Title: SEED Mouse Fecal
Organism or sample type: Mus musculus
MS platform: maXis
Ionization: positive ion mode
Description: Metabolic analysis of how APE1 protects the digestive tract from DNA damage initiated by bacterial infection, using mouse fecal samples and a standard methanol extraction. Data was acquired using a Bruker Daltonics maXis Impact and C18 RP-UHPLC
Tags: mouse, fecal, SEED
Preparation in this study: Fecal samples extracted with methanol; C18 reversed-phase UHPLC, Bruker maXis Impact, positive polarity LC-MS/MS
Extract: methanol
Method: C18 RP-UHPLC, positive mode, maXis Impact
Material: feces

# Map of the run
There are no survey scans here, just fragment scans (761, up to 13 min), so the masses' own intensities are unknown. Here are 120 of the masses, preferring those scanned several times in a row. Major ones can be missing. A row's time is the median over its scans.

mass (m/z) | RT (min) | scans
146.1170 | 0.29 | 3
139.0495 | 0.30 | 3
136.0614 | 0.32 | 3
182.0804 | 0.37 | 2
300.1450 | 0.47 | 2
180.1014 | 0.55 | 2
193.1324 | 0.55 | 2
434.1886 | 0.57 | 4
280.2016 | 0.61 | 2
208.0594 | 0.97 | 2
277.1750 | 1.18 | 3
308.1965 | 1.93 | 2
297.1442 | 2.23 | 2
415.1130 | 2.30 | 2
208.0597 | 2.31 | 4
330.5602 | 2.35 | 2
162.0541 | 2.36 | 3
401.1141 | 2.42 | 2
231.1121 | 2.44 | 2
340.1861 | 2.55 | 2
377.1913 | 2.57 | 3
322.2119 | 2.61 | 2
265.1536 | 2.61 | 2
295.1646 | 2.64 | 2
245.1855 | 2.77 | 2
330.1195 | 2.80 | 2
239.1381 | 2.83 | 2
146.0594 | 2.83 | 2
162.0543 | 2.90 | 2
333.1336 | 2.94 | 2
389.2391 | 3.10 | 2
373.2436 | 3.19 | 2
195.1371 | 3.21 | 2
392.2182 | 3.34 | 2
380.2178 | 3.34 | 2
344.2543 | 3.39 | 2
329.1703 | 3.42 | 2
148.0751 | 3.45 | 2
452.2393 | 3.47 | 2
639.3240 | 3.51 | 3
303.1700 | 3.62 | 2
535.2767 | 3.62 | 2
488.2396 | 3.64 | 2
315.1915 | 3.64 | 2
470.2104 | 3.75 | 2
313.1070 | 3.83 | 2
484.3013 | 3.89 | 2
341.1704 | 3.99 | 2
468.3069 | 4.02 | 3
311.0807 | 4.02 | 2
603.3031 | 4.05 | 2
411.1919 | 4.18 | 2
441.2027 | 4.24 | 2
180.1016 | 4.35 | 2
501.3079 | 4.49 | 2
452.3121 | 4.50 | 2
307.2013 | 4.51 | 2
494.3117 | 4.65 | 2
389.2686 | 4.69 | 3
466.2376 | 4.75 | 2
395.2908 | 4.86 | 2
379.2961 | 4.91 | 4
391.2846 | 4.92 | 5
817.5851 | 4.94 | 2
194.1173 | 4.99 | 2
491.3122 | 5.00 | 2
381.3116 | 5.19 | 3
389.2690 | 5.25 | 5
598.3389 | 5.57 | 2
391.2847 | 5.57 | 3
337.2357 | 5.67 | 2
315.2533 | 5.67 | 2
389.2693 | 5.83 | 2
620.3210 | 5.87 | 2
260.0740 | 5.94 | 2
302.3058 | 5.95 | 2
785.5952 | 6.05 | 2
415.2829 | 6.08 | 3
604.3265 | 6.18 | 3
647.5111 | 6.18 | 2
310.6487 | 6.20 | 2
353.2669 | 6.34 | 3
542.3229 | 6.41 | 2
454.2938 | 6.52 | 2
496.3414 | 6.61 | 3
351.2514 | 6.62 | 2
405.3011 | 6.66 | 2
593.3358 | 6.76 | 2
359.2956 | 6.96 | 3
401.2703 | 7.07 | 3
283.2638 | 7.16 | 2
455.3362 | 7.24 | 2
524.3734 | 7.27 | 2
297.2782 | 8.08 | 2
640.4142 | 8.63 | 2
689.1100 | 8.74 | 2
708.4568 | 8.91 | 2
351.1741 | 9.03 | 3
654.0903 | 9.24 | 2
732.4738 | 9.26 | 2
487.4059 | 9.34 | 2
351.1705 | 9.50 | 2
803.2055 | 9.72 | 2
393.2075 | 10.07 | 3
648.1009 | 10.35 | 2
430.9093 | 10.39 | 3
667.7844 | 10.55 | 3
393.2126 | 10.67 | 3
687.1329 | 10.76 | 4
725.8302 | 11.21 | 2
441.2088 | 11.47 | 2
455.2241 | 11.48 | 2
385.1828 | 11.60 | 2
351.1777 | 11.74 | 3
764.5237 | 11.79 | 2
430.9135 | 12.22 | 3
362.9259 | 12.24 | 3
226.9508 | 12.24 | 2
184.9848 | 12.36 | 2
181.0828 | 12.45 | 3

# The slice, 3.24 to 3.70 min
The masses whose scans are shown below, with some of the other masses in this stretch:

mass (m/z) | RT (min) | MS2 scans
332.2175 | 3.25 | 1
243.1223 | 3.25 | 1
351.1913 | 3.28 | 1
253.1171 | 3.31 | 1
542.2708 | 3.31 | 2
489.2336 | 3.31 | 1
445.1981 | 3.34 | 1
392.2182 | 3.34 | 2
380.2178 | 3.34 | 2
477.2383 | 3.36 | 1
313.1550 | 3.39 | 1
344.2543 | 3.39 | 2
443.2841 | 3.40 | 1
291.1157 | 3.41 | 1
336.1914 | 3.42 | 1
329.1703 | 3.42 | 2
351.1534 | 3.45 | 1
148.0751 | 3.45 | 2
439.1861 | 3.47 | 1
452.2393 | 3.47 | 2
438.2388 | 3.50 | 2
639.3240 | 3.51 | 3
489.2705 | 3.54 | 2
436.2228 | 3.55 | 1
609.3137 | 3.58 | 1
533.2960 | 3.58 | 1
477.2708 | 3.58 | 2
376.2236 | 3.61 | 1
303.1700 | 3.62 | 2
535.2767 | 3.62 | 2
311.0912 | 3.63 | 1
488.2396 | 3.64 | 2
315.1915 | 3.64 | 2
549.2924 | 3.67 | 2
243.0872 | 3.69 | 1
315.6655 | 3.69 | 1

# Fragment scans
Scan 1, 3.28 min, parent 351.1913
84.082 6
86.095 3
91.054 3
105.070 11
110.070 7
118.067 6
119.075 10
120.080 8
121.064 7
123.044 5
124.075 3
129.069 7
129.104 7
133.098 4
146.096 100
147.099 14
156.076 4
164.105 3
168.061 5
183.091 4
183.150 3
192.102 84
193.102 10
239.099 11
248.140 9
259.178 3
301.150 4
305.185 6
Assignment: Likely formula C18H26N2O5 ([M+H]+, ion C18H27N2O5+). Confidence 0.89.
Candidates for C18H26N2O5 [M+H]+, with the chance of each:
CC(C)CC(NC(=O)C(C)NC(Cc1ccccc1)C(=O)O)C(=O)O (in silico) (0.07)
CCC(C)C(NC(=O)C(C)NC(Cc1ccccc1)C(=O)O)C(=O)O (in silico) (0.06)
none of these (0.87)
Annotated peaks:
305.185 C17H25N2O3+ (loss of CH2O2)
192.102 C11H14NO2+
146.096 C10H12N+
133.098 C5H13N2O2+
129.069 C10H9+
123.044 C7H7O2+
121.064 C8H9O+
120.080 C8H10N+
105.070 C8H9+
84.082 C5H10N+

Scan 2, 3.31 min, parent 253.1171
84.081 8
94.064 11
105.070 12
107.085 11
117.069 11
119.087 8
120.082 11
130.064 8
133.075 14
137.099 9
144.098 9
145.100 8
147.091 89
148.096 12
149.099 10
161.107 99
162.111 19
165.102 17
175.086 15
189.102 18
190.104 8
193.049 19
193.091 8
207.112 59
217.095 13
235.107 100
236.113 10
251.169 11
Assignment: Tentatively 3-ethyl-2,5-pyrazinedipropanoic acid, CCc1nc(CCC(=O)O)cnc1CCC(=O)O or a related isomer (C12H16N2O4, [M+H]+). Confidence 0.52.
Candidates for C12H16N2O4 [M+H]+, with the chance of each:
3-ethyl-2,5-pyrazinedipropanoic acid, CCc1nc(CCC(=O)O)cnc1CCC(=O)O (0.43)
Cc1nc(CCC(=O)O)c(C)nc1CCC(=O)O (0.11)
O=C(O)CCCc1cnc(CCCC(=O)O)cn1 (in silico) (0.03)
none of these (0.43)
Annotated peaks:
235.107 C12H15N2O3+ (loss of H2O)
217.095 C12H13N2O2+ (loss of 2 H2O)
207.112 C11H15N2O2+ (loss of CH2O2)
193.049 C10H9O4+ (loss of C2H8N2)
189.102 C11H13N2O+ (loss of CH2O2 + H2O)
175.086 C10H11N2O+ (loss of C2H6O3)
165.102 C9H13N2O+ (loss of C3H4O3)
161.107 C10H13N2+ (loss of C2H4O4)
147.091 C9H11N2+
145.100 C11H13+
133.075 C8H9N2+
130.064 C9H8N+
119.087 C9H11+
117.069 C9H9+
107.085 C8H11+
105.070 C8H9+
94.064 C6H8N+
84.081 C5H10N+

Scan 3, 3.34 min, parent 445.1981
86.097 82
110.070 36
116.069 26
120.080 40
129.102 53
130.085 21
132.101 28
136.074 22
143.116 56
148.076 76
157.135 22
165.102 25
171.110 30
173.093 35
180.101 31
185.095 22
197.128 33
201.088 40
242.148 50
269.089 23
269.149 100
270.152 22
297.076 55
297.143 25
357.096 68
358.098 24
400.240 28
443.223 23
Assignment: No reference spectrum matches. No confident formula. Fragments with one fitting formula: 116.069 C5H10NO2+, 86.097 C5H12N+.

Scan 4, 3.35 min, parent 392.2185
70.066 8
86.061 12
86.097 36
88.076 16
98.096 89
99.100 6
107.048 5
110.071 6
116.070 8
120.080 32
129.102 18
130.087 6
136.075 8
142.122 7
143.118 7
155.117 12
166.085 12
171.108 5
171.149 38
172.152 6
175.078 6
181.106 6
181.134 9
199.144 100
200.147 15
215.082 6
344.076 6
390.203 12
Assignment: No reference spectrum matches. Formula candidates: C20H30N3O5+ 0.19. Fragments with one fitting formula: 120.080 C8H10N+, 116.070 C5H10NO2+, 98.096 C6H12N+, 88.076 C4H10NO+, 86.097 C5H12N+, 86.061 C4H8NO+, 70.066 C4H8N+.

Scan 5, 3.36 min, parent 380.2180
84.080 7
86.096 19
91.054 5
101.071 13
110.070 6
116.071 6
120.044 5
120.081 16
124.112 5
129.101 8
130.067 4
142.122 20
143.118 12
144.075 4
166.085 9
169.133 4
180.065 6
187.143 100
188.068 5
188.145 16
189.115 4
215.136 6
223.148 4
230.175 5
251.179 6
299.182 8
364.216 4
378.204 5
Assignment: Tentatively Thr-Ile-Phe, CCC(C)C(NC(=O)C(N)C(C)O)C(=O)NC(Cc1ccccc1)C(=O)O or a related isomer (C19H29N3O5, [M+H]+). Confidence 0.52.
Candidates for C19H29N3O5 [M+H]+, with the chance of each:
Thr-Ile-Phe, CCC(C)C(NC(=O)C(N)C(C)O)C(=O)NC(Cc1ccccc1)C(=O)O (0.44)
Thr-Leu-Phe, CC(C)CC(NC(=O)C(N)C(C)O)C(=O)NC(Cc1ccccc1)C(=O)O (0.07)
none of these (0.49)
Annotated peaks:
230.175 C12H24NO3+
187.143 C9H19N2O2+
180.065 C9H10NO3+
169.133 C9H17N2O+
166.085 C9H12NO2+
143.118 C7H15N2O+
142.122 C8H16NO+
129.101 C6H13N2O+
124.112 C8H14N+
120.081 C8H10N+
120.044 C7H6NO+
116.071 C5H10NO2+
110.070 C5H8N3+
101.071 C4H9N2O+
91.054 C7H7+
86.096 C5H12N+
84.080 C5H10N+

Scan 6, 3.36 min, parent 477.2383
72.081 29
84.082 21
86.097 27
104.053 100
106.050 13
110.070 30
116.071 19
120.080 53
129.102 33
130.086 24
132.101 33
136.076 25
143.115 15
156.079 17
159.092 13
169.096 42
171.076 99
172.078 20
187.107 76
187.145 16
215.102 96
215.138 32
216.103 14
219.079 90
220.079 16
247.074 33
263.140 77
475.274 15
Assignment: Likely formula C20H36N4O7S ([M+H]+, ion C20H37N4O7S+). Confidence 0.95.
Candidates for C20H36N4O7S [M+H]+, with the chance of each:
CCC(C)C(NC(=O)C(CCSC)NC(=O)C(CC(=O)O)NC(=O)C(N)C(C)C)C(=O)O (in silico) (0.07)
CSCCC(NC(=O)C(CC(=O)O)NC(=O)C(N)C(C)C)C(=O)NC(CC(C)C)C(=O)O (in silico) (0.03)
none of these (0.90)
Annotated peaks:
215.138 C10H19N2O3+
215.102 C9H15N2O4+
187.145 C9H19N2O2+
187.107 C8H15N2O3+
171.076 C7H11N2O3+
169.096 C8H13N2O2+
159.092 C10H11N2+
136.076 C8H10NO+
132.101 C6H14NO2+
130.086 C6H12NO2+
129.102 C6H13N2O+
120.080 C8H10N+
116.071 C5H10NO2+
110.070 C5H8N3+
106.050 C3H8NO3+
104.053 C4H10NS+
86.097 C5H12N+
72.081 C4H10N+

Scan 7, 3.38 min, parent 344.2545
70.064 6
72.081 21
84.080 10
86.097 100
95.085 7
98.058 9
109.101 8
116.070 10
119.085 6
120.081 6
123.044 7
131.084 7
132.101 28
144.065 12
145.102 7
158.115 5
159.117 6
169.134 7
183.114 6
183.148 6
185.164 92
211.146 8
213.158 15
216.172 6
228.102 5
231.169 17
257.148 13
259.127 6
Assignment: Likely formula C17H33N3O4 ([M+H]+, ion C17H34N3O4+). Confidence 0.79.
Candidates for C17H33N3O4 [M+H]+, with the chance of each:
Leu-Val-Leu, CC(C)CC(N)C(=O)NC(C(=O)NC(CC(C)C)C(=O)O)C(C)C (0.05)
Leu-Val-Ile, CCC(C)C(NC(=O)C(NC(=O)C(N)CC(C)C)C(C)C)C(=O)O (0.04)
Ile-Val-Leu, CCC(C)C(N)C(=O)NC(C(=O)NC(CC(C)C)C(=O)O)C(C)C (0.03)
Val-Ile-Leu, CCC(C)C(NC(=O)C(N)C(C)C)C(=O)NC(CC(C)C)C(=O)O (0.03)
none of these (0.85)
Annotated peaks:
257.148 C12H21N2O4+ (loss of C5H13N)
231.169 C11H23N2O3+
185.164 C10H21N2O+
183.148 C10H19N2O+
169.134 C9H17N2O+
159.117 C12H15+
145.102 C11H13+
144.065 C6H10NO3+
132.101 C6H14NO2+
123.044 C7H7O2+
120.081 C8H10N+
119.085 C9H11+
116.070 C5H10NO2+
109.101 C8H13+
95.085 C7H11+
86.097 C5H12N+
84.080 C5H10N+
72.081 C4H10N+
70.064 C4H8N+

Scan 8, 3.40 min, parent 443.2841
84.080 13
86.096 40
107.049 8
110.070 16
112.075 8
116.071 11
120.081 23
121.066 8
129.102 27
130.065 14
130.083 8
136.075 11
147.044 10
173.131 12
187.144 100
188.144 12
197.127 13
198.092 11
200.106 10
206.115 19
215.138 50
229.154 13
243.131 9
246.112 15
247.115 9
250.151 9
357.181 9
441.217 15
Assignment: Ion formula probably C21H39N4O6+. Confidence 0.69.
Annotated peaks:
243.131 C6H19N4O6+
229.154 C11H21N2O3+
215.138 C10H19N2O3+
200.106 C13H14NO+
198.092 C13H12NO+
197.127 C10H17N2O2+
188.144 C13H18N+
187.144 C9H19N2O2+
147.044 C9H7O2+
136.075 C8H10NO+
130.065 C9H8N+
129.102 C6H13N2O+
120.081 C8H10N+
116.071 C5H10NO2+
112.075 C6H10NO+
110.070 C5H8N3+
107.049 C7H7O+
86.096 C5H12N+
84.080 C5H10N+

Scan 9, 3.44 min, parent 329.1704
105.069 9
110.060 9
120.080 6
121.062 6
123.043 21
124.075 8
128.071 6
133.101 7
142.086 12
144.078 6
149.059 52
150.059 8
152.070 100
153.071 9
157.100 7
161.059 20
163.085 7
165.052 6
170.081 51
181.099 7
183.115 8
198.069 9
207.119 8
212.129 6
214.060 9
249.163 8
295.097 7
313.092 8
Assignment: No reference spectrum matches. Formula candidates: C15H25N2O6+ 0.31. Fragments with one fitting formula: 133.101 C10H13+, 128.071 C6H10NO2+.

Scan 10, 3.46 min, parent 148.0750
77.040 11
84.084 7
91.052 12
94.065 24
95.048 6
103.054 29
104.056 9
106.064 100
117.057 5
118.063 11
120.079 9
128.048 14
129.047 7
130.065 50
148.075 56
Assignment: [M+H]+ of C9H9NO, probably O=C1CCc2ccccc2N1. Confidence 0.81.
Candidates for C9H9NO [M+H]+, with the chance of each:
O=C1CCc2ccccc2N1 (0.81)
none of these (0.19)
Annotated peaks:
148.075 C9H10NO+ (precursor)
130.065 C9H8N+ (loss of H2O)
120.079 C8H10N+ (loss of CO)
106.064 C7H8N+ (loss of C2H2O)
103.054 C8H7+ (loss of CH3NO)
95.048 C6H7O+ (loss of C3H3N)
94.065 C6H8N+ (loss of C3H2O)
77.040 C6H5+ phenyl

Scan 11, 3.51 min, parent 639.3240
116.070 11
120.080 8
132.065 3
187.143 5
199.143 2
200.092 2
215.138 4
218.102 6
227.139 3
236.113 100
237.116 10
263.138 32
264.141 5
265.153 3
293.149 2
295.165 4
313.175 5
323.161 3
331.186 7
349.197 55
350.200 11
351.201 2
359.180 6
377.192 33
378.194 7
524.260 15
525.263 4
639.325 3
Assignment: Likely formula C30H46N4O11 ([M+H]+, ion C30H47N4O11+). Confidence 0.88.
Candidates for C30H46N4O11 [M+H]+, with the chance of each:
CC(C)CC(NC(=O)C(NCC(=O)C(O)C(O)C(O)CO)C(C)O)C(=O)NC(Cc1ccccc1)C(=O)N1CCCC1C(=O)O (in silico) (0.09)
CCC(C)C(NC(=O)C(NCC(=O)C(O)C(O)C(O)CO)C(C)O)C(=O)NC(Cc1ccccc1)C(=O)N1CCCC1C(=O)O (in silico) (0.09)
none of these (0.82)
Annotated peaks:
639.325 C30H47N4O11+ (precursor)
524.260 C25H38N3O9+
377.192 C16H29N2O8+
359.180 C16H27N2O7+
331.186 C15H27N2O6+
313.175 C15H25N2O5+
295.165 C15H23N2O4+
263.138 C14H19N2O3+
236.113 C9H18NO6+
218.102 C9H16NO5+
187.143 C9H19N2O2+
120.080 C8H10N+
116.070 C5H10NO2+

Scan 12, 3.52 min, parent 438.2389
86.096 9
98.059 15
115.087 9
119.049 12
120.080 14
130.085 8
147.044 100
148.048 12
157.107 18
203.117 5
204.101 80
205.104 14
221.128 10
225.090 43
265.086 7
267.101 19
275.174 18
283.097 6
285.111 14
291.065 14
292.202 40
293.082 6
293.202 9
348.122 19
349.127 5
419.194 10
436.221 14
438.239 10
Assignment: [M+H]+ of C25H31N3O4; probably Dicoumaroyl Spermidine, O=C(C=Cc1ccc(O)cc1)NCCCCNCCCNC(=O)C=Cc1ccc(O)cc1 or a near isomer. Confidence 0.73.
Candidates for C25H31N3O4 [M+H]+, with the chance of each:
Dicoumaroyl Spermidine, O=C(C=Cc1ccc(O)cc1)NCCCCNCCCNC(=O)C=Cc1ccc(O)cc1 (0.48)
O=C1CC(c2ccc(O)cc2)NCCCN(C(=O)C=Cc2ccc(O)cc2)CCCCN1 (0.18)
none of these (0.34)
Annotated peaks:
438.239 C25H32N3O4+ (precursor)
293.082 C18H13O4+
292.202 C16H26N3O2+
285.111 C17H17O4+
283.097 C17H15O4+
275.174 C16H23N2O2+
267.101 C17H15O3+
265.086 C17H13O3+
225.090 C15H13O2+
221.128 C12H17N2O2+
204.101 C12H14NO2+
203.117 C12H15N2O+
147.044 C9H7O2+
130.085 C6H12NO2+
120.080 C8H10N+
119.049 C8H7O+
115.087 C5H11N2O+
98.059 C5H8NO+
86.096 C5H12N+

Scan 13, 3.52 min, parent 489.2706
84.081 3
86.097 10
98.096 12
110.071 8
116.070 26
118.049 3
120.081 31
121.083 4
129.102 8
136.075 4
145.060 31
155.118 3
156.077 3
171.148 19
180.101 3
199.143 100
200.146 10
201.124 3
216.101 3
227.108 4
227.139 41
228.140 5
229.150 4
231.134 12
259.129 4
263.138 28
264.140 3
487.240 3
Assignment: Ion formula probably C25H37N4O6+. Confidence 0.64.
Annotated peaks:
263.138 C14H19N2O3+
231.134 C10H19N2O4+
227.139 C11H19N2O3+
199.143 C10H19N2O2+
171.148 C9H19N2O+
145.060 C5H9N2O3+
136.075 C8H10NO+
129.102 C6H13N2O+
120.081 C8H10N+
116.070 C5H10NO2+
110.071 C5H8N3+
98.096 C6H12N+
86.097 C5H12N+

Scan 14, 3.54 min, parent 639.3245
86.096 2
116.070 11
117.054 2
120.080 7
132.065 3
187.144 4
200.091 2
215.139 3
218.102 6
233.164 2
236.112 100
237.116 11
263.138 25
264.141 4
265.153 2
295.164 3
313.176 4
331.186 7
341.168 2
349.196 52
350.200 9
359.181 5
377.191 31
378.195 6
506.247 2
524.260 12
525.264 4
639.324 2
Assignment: Likely formula C30H46N4O11 ([M+H]+, ion C30H47N4O11+). Confidence 0.87. Likely class: Carboxylic acids and derivatives.
Candidates for C30H46N4O11 [M+H]+, with the chance of each:
CC(C)CC(NC(=O)C(NCC(=O)C(O)C(O)C(O)CO)C(C)O)C(=O)NC(Cc1ccccc1)C(=O)N1CCCC1C(=O)O (in silico) (0.09)
CCC(C)C(NC(=O)C(NCC(=O)C(O)C(O)C(O)CO)C(C)O)C(=O)NC(Cc1ccccc1)C(=O)N1CCCC1C(=O)O (in silico) (0.09)
none of these (0.82)
Annotated peaks:
639.324 C30H47N4O11+ (precursor)
524.260 C25H38N3O9+
377.191 C16H29N2O8+
359.181 C16H27N2O7+
331.186 C15H27N2O6+
263.138 C14H19N2O3+
236.112 C9H18NO6+
218.102 C9H16NO5+
120.080 C8H10N+
116.070 C5H10NO2+

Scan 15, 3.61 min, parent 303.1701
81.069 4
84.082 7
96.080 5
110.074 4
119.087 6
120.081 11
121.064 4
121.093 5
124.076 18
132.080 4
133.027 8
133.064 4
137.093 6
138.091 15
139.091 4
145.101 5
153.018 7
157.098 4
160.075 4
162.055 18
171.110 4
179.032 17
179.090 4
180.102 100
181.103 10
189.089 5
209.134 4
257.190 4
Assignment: Ion formula probably C17H23N2O3+. Confidence 0.66.
Annotated peaks:
189.089 C12H13O2+
180.102 C10H14NO2+
162.055 C9H8NO2+
160.075 C10H10NO+
157.098 C7H13N2O2+
145.101 C11H13+
138.091 C8H12NO+
133.027 C8H5O2+
132.080 C9H10N+
124.076 C7H10NO+
120.081 C8H10N+
119.087 C9H11+
96.080 C6H10N+
84.082 C5H10N+
81.069 C6H9+

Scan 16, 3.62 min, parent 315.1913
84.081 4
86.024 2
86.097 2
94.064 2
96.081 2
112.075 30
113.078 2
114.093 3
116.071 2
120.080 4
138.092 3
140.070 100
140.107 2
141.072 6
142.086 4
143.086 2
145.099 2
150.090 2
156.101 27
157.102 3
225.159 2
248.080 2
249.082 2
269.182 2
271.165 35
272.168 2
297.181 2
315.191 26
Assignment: Likely formula C15H26N2O5 ([M+H]+, ion C15H27N2O5+). Confidence 0.73.
Annotated peaks:
315.191 C15H27N2O5+ (precursor)
271.165 C13H23N2O4+ (loss of C2H4O)
156.101 C8H14NO2+
140.070 C7H10NO2+
112.075 C6H10NO+

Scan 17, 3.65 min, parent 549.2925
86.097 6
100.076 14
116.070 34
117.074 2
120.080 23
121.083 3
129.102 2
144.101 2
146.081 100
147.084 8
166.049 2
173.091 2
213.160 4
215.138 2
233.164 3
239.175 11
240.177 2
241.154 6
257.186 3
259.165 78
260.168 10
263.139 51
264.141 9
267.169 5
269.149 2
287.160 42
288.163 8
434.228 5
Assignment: Ion formula probably C27H41N4O8+. Confidence 0.63.
Annotated peaks:
434.228 C22H32N3O6+
287.160 C13H23N2O5+
267.169 C14H23N2O3+
263.139 C14H19N2O3+
259.165 C12H23N2O4+
241.154 C12H21N2O3+
239.175 C13H23N2O2+
213.160 C11H21N2O2+
146.081 C6H12NO3+
120.080 C8H10N+
116.070 C5H10NO2+
100.076 C5H10NO+
86.097 C5H12N+

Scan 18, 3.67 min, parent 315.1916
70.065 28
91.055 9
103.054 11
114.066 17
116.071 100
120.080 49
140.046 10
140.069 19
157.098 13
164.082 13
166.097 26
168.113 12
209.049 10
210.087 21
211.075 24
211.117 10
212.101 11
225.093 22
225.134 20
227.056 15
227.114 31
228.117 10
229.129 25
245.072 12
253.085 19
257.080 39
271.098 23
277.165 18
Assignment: Ion formula probably C15H27N2O5+. This scan alone may not settle the call. Confidence 0.77.
Annotated peaks:
157.098 C7H13N2O2+
120.080 C8H10N+
116.071 C5H10NO2+
103.054 C8H7+
91.055 C7H7+
70.065 C4H8N+

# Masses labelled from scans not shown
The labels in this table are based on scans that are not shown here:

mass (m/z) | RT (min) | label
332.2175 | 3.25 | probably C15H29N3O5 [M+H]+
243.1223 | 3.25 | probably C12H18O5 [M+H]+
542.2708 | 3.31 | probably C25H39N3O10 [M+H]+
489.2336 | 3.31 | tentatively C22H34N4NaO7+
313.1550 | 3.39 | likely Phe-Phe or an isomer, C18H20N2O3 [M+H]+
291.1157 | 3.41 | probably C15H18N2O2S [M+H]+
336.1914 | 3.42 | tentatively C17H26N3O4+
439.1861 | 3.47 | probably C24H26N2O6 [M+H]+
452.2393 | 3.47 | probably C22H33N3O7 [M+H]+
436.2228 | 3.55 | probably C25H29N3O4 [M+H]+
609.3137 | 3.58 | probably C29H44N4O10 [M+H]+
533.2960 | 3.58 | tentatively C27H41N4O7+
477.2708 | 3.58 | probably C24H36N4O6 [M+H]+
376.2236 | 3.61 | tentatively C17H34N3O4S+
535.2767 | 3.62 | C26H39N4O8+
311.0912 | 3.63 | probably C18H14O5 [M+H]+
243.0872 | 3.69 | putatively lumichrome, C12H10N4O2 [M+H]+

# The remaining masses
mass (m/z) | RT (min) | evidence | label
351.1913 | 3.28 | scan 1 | probably C18H26N2O5 [M+H]+
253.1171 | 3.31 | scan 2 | tentatively 3-ethyl-2,5-pyrazinedipropanoic acid or an isomer, C12H16N2O4 [M+H]+
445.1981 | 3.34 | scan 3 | unknown
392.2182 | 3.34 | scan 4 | unknown
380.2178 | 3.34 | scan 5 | tentatively Thr-Ile-Phe or an isomer, C19H29N3O5 [M+H]+
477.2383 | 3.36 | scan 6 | probably C20H36N4O7S [M+H]+
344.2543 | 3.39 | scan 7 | probably C17H33N3O4 [M+H]+
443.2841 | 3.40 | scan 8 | tentatively C21H39N4O6+
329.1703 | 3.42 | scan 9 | unknown
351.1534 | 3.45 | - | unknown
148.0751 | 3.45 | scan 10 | likely O=C1CCc2ccccc2N1, C9H9NO [M+H]+
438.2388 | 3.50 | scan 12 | likely Dicoumaroyl Spermidine or an isomer, C25H31N3O4 [M+H]+
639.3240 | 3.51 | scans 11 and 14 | probably C30H46N4O11 [M+H]+
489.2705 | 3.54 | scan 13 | tentatively C25H37N4O6+
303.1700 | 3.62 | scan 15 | tentatively C17H23N2O3+
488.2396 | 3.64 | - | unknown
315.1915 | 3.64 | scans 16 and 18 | probably C15H26N2O5 [M+H]+
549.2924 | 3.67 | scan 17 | tentatively C27H41N4O8+
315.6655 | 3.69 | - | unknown